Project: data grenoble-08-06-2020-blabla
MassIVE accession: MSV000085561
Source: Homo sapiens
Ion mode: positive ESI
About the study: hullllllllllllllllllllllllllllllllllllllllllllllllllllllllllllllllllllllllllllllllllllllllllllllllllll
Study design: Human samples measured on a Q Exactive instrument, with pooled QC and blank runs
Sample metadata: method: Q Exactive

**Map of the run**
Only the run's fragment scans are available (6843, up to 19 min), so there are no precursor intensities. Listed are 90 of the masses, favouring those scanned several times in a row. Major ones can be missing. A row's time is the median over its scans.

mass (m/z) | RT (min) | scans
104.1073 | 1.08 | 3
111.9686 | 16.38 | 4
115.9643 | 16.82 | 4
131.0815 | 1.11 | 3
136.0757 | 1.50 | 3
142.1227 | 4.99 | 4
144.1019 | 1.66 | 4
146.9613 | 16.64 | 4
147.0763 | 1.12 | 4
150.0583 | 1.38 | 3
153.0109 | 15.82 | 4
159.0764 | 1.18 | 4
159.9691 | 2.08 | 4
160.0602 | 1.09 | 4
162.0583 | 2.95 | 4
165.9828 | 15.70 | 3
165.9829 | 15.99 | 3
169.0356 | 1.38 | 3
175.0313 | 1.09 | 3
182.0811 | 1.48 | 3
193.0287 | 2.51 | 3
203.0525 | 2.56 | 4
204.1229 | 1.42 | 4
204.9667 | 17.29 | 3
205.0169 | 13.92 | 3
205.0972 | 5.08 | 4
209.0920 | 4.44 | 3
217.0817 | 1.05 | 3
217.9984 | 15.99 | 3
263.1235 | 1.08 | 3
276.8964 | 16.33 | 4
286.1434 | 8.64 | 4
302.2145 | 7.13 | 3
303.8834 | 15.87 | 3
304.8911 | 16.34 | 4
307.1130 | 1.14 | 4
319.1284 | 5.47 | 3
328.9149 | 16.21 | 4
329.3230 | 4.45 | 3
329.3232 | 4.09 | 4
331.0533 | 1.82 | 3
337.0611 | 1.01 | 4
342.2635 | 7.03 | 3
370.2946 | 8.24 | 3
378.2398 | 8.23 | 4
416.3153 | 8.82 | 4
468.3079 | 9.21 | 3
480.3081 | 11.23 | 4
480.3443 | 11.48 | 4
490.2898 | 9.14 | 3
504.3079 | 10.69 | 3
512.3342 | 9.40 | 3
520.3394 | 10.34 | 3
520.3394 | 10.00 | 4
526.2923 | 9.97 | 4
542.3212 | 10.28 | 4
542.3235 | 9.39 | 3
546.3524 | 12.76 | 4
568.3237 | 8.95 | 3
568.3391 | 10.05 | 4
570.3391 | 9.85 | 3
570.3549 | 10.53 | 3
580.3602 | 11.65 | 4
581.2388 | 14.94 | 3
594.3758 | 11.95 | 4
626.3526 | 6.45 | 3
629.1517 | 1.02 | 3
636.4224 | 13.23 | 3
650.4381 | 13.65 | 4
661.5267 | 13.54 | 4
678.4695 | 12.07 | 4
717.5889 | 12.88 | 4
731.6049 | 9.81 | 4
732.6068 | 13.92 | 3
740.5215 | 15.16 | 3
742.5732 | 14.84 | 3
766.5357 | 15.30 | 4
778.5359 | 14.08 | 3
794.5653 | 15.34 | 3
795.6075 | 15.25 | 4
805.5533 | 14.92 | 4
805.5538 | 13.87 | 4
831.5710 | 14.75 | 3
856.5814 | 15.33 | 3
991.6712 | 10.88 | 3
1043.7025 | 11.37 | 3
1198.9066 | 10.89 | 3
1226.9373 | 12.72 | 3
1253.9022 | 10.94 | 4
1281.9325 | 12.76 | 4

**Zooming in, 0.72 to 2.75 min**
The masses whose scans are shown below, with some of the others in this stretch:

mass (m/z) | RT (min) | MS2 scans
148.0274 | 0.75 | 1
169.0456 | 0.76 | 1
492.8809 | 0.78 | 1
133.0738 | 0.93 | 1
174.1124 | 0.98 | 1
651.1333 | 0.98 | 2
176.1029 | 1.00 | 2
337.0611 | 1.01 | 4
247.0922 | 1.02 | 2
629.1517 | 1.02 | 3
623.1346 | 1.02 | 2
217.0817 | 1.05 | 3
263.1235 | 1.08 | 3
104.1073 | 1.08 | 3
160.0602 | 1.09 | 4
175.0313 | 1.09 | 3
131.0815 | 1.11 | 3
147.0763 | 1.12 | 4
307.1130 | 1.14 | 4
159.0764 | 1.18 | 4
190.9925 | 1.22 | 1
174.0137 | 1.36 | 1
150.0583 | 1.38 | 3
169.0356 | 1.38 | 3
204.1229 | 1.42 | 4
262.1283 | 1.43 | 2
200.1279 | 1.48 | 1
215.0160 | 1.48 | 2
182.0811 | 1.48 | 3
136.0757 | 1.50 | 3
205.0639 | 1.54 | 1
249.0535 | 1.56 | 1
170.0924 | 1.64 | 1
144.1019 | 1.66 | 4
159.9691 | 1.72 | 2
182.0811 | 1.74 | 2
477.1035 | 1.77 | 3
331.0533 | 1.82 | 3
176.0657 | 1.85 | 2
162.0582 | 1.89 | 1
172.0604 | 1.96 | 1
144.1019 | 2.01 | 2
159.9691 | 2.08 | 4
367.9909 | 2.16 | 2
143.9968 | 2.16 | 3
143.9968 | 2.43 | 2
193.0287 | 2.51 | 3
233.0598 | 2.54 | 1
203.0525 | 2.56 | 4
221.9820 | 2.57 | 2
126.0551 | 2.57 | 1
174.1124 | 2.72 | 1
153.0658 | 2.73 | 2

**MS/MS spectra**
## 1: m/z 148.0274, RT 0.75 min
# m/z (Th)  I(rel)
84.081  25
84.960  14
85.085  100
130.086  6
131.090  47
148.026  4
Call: Unassigned.

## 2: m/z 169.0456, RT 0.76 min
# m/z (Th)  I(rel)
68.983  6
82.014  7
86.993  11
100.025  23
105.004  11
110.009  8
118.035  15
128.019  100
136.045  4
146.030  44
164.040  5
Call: Likely magnesium adduct ion: MgC5H9N2O3+.

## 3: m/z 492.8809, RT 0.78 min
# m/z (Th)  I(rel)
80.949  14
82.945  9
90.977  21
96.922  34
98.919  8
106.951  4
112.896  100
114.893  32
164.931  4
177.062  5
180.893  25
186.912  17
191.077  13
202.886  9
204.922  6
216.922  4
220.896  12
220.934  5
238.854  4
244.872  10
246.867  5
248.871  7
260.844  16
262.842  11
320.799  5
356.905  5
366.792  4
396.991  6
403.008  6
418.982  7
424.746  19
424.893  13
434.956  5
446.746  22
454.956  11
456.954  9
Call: Reads as inorganic or metal-containing ion.

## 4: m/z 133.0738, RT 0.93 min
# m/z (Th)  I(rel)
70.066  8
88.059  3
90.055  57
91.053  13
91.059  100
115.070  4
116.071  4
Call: Small ions: 90.055 C3H8NO2+, 70.066 C4H8N+.

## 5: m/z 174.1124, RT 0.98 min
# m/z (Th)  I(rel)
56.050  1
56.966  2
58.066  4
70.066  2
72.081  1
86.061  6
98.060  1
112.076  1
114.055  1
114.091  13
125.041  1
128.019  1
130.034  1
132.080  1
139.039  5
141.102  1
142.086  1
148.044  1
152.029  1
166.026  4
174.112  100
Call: C8H16NO3+; most likely C8H15NO3 as [M+H]+. No structure assigned.
Candidates for C8H15NO3 [M+H]+, with the chance of each: 6-Acetamidohexanoic acid, CC(=O)NCCCCCC(=O)O 0.06; 4-ethylmorpholine acetate, CCN1CCOC(OC(C)=O)C1 0.06; not listed 0.88
Assigned peaks: m/z 56.050 C3H6N+; m/z 58.066 C3H8N+; m/z 70.066 C4H8N+; m/z 72.081 C4H10N+; m/z 86.061 C4H8NO+ loss of C4H8O2; m/z 98.060 C5H8NO+ loss of C3H8O2; m/z 112.076 C6H10NO+ loss of C2H6O2; m/z 114.055 C5H8NO2+ loss of C3H8O; m/z 114.091 C6H12NO+ loss of C2H4O2; m/z 142.086 C7H12NO2+ loss of CH4O; m/z 174.112 C8H16NO3+ precursor

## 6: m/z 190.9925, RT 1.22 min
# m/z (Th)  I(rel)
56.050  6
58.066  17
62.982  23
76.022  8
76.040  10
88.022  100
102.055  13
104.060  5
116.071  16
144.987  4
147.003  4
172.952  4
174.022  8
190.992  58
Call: Unassigned.

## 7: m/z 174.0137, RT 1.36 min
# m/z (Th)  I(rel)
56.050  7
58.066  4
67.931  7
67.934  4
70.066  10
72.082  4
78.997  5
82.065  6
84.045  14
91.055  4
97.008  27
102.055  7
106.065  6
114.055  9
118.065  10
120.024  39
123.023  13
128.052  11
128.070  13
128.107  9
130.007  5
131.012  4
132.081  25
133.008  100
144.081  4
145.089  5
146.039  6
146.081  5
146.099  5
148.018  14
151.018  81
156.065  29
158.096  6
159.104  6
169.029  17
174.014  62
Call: No annotation.

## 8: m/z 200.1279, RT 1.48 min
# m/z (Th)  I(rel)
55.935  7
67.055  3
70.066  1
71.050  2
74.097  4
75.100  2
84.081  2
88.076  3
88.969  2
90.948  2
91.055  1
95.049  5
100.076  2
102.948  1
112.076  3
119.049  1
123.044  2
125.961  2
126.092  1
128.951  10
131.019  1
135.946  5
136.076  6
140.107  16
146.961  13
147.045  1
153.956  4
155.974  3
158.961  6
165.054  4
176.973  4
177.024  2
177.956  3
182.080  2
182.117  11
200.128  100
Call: The ion is C10H18NO3+.

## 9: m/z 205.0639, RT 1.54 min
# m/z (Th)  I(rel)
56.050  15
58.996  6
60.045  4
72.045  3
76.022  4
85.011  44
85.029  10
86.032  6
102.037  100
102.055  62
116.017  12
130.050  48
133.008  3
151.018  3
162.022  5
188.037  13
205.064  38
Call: The ion is C7H13N2O3S+. Likely class: Carboxylic acids and derivatives.
Candidates for C7H12N2O3S [M+H]+, with the chance of each: 2-[(2-methyl-1,3-thiazolidine-4-carbonyl)amino]acetic acid, CC1NC(C(=O)NCC(=O)O)CS1 0.18; C=CSCC(N)C(=O)NCC(=O)O (in silico) 0.08; not listed 0.74
Assigned peaks: m/z 56.050 C3H6N+; m/z 58.996 C2H3S+; m/z 60.045 C2H6NO+; m/z 76.022 C2H6NS+; m/z 85.011 C4H5S+; m/z 85.029 C4H5O2+; m/z 102.037 C4H8NS+; m/z 102.055 C4H8NO2+; m/z 116.017 C4H6NOS+ loss of C3H7NO2; m/z 130.050 C5H8NO3+ loss of C2H5NS; m/z 162.022 C5H8NO3S+ loss of C2H5N; m/z 188.037 C7H10NO3S+ loss of NH3; m/z 205.064 C7H13N2O3S+ precursor

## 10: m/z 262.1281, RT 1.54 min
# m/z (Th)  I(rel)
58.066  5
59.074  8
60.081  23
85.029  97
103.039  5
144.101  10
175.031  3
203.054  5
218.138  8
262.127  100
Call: Lipid: CAR 4:1;O2 (C11H19NO6, [M+H]+). Only the carbons, unsaturation and extra oxygens of the chain are known.
Assigned peaks: m/z 58.066 C3H8N+; m/z 60.081 C3H10N+; m/z 85.029 C4H5O2+; m/z 103.039 C4H7O3+; m/z 144.101 C7H14NO2+; m/z 262.127 C11H20NO6+ precursor

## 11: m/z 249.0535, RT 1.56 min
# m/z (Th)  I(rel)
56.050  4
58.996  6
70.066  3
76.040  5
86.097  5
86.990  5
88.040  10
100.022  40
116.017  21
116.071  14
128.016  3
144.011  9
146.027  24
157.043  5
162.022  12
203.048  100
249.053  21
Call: C8H13N2O5S+; most likely C8H12N2O5S as [M+H]+. No structure assigned. Likely class: Carboxylic acids and derivatives.
Candidates for C8H12N2O5S [M+H]+, with the chance of each: CC1(C(=O)O)NC(C(=O)NCC(=O)O)CS1 (in silico) 0.17; O=C(O)CNC(=O)C1CSCC(C(=O)O)N1 (in silico) 0.03; not listed 0.80
Assigned peaks: m/z 58.996 C2H3S+; m/z 76.040 C2H6NO2+; m/z 86.097 C5H12N+; m/z 86.990 C3H3OS+; m/z 88.040 C3H6NO2+; m/z 100.022 C4H6NS+; m/z 116.017 C4H6NOS+; m/z 116.071 C5H10NO2+; m/z 144.011 C5H6NO2S+; m/z 146.027 C5H8NO2S+; m/z 157.043 C6H9N2OS+ loss of C2H4O4; m/z 162.022 C5H8NO3S+ loss of C3H5NO2; m/z 203.048 C7H11N2O3S+ loss of CH2O2; m/z 249.053 C8H13N2O5S+ precursor

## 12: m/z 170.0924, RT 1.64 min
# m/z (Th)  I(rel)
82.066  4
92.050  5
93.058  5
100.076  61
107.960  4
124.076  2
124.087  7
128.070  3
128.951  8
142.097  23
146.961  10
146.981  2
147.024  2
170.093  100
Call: The ion is C7H12N3O2+.
Assigned peaks: m/z 82.066 C5H8N+ loss of C2H4N2O2; m/z 92.050 C6H6N+ loss of CH6N2O2; m/z 100.076 C5H10NO+ loss of C2H2N2O; m/z 124.087 C6H10N3+ loss of CH2O2; m/z 128.070 C6H10NO2+ loss of CH2N2; m/z 142.097 C6H12N3O+ loss of CO; m/z 170.093 C7H12N3O2+ precursor

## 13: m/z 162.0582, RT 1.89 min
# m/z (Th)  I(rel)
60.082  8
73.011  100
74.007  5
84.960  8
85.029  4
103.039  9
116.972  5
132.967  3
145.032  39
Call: Putatively S-allyl-L-cysteine (C6H11NO2S, [M+H]+): S(CC=C)CC(N)C(=O)O.
Assigned peaks: m/z 60.082 C3H10N+; m/z 73.011 C3H5S+ loss of C3H7NO2; m/z 74.007 C2H4NS+ loss of C4H8O2; m/z 85.029 C4H5O2+ loss of C2H7NS; m/z 145.032 C6H9O2S+ loss of NH3

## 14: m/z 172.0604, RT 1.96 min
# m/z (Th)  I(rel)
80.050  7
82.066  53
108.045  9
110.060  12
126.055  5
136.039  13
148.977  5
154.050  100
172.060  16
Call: The ion is C7H10NO4+.
Assigned peaks: m/z 80.050 C5H6N+ loss of C2H4O4; m/z 82.066 C5H8N+ loss of C2H2O4; m/z 108.045 C6H6NO+ loss of CH2O2 + H2O; m/z 110.060 C6H8NO+ loss of CH2O3; m/z 126.055 C6H8NO2+ loss of CH2O2; m/z 136.039 C7H6NO2+ loss of 2 H2O; m/z 154.050 C7H8NO3+ loss of H2O; m/z 172.060 C7H10NO4+ precursor

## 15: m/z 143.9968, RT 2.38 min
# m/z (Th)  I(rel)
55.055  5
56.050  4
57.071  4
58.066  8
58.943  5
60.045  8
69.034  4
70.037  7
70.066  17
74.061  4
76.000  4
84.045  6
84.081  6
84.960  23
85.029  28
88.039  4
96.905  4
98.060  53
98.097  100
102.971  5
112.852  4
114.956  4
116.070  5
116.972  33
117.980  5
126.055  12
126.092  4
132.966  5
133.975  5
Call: No annotation.

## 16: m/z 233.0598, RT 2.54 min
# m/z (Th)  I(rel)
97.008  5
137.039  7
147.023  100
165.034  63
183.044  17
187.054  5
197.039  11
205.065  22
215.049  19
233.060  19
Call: Level 4: C16H9O2+.
Assigned peaks: m/z 183.044 C12H7O2+ loss of C4H2; m/z 205.065 C15H9O+ loss of CO; m/z 233.060 C16H9O2+ precursor

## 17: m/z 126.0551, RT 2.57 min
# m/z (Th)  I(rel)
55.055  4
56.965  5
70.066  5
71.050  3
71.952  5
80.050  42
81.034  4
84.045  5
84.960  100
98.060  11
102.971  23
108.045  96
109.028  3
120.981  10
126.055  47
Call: C6H8NO2+; most likely C6H7NO2 as [M+H]+. No structure assigned.
Candidates for C6H7NO2 [M+H]+, with the chance of each: 4-aminobenzene-1,3-diol, Nc1ccc(O)cc1O 0.09; 4-Aminocatechol, Nc1ccc(O)c(O)c1 0.09; 3-aminobenzene-1,2-diol, Nc1cccc(O)c1O 0.07; 2-aminobenzene-1,3-diol, Nc1c(O)cccc1O 0.05; aminohydroquinone, Nc1cc(O)ccc1O 0.04; not listed 0.66
Assigned peaks: m/z 55.055 C4H7+ loss of C2HNO2; m/z 70.066 C4H8N+ loss of C2O2; m/z 80.050 C5H6N+ loss of CH2O2; m/z 84.045 C4H6NO+ loss of C2H2O; m/z 98.060 C5H8NO+ loss of CO; m/z 108.045 C6H6NO+ loss of H2O; m/z 126.055 C6H8NO2+ precursor

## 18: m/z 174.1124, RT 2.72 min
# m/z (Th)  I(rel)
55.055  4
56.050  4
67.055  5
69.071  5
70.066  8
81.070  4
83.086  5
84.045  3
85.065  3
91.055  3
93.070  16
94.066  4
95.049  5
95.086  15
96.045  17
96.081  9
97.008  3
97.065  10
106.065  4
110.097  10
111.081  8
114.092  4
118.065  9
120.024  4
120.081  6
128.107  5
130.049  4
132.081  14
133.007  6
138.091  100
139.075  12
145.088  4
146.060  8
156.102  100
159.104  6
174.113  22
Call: The ion is C8H16NO3+.
Assigned peaks: m/z 56.050 C3H6N+; m/z 67.055 C5H7+; m/z 69.071 C5H9+; m/z 70.066 C4H8N+; m/z 81.070 C6H9+ loss of C2H7NO3; m/z 83.086 C6H11+ loss of C2H5NO3; m/z 93.070 C7H9+; m/z 94.066 C6H8N+; m/z 95.049 C6H7O+; m/z 95.086 C7H11+ loss of CH5NO3; m/z 96.045 C5H6NO+; m/z 96.081 C6H10N+ loss of C2H6O3; m/z 97.065 C6H9O+ loss of C2H7NO2; m/z 110.097 C7H12N+ loss of CH2O2 + H2O; m/z 111.081 C7H11O+ loss of CH5NO2; m/z 120.081 C8H10N+ loss of 3 H2O; m/z 128.107 C7H14NO+ loss of CH2O2; m/z 138.091 C8H12NO+ loss of 2 H2O; m/z 139.075 C8H11O2+ loss of H2O + NH3; m/z 156.102 C8H14NO2+ loss of H2O; m/z 174.113 C8H16NO3+ precursor

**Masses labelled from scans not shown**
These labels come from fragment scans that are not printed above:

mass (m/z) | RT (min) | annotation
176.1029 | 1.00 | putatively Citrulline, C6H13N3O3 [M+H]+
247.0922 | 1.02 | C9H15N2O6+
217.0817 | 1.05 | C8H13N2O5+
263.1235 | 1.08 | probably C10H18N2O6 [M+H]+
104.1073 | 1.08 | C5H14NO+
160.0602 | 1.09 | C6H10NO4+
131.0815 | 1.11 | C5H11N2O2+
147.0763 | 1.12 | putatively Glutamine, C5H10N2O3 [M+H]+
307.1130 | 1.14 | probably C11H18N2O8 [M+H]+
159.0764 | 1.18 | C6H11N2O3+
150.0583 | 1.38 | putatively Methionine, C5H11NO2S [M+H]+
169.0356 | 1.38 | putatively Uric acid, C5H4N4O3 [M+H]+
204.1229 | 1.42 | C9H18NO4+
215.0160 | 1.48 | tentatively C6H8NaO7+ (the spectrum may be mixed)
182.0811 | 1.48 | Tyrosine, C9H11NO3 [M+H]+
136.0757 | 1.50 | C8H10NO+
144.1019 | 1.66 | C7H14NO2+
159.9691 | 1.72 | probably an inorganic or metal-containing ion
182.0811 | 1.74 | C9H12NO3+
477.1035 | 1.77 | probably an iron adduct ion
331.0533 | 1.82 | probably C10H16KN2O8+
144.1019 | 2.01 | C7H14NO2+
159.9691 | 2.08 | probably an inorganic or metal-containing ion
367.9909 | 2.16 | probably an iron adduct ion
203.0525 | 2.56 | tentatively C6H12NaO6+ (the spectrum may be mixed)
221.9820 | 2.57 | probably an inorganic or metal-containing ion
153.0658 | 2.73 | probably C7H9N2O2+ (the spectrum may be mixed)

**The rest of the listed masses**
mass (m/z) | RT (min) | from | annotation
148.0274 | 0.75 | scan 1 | unknown
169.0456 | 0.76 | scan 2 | probably a magnesium adduct ion
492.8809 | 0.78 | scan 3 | probably an inorganic or metal-containing ion
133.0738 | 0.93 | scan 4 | unknown
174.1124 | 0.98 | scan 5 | probably C8H15NO3 [M+H]+
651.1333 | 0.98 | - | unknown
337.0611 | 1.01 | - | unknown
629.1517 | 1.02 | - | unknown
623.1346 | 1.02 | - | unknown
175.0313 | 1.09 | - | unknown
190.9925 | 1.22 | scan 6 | unknown
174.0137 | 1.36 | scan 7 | unknown
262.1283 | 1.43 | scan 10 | CAR 4:1;O2, C11H19NO6 [M+H]+
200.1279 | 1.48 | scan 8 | probably C10H18NO3+
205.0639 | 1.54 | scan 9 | C7H13N2O3S+
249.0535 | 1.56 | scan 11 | probably C8H12N2O5S [M+H]+
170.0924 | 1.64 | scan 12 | C7H12N3O2+
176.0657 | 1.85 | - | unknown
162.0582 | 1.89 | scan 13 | putatively S-allyl-L-cysteine, C6H11NO2S [M+H]+
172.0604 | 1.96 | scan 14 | C7H10NO4+
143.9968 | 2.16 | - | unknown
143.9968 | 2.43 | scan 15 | unknown
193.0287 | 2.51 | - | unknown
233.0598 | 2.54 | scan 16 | C16H9O2+
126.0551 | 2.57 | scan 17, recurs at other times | probably C6H7NO2 [M+H]+ (perhaps background, or a peak's tail)
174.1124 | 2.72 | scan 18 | C8H16NO3+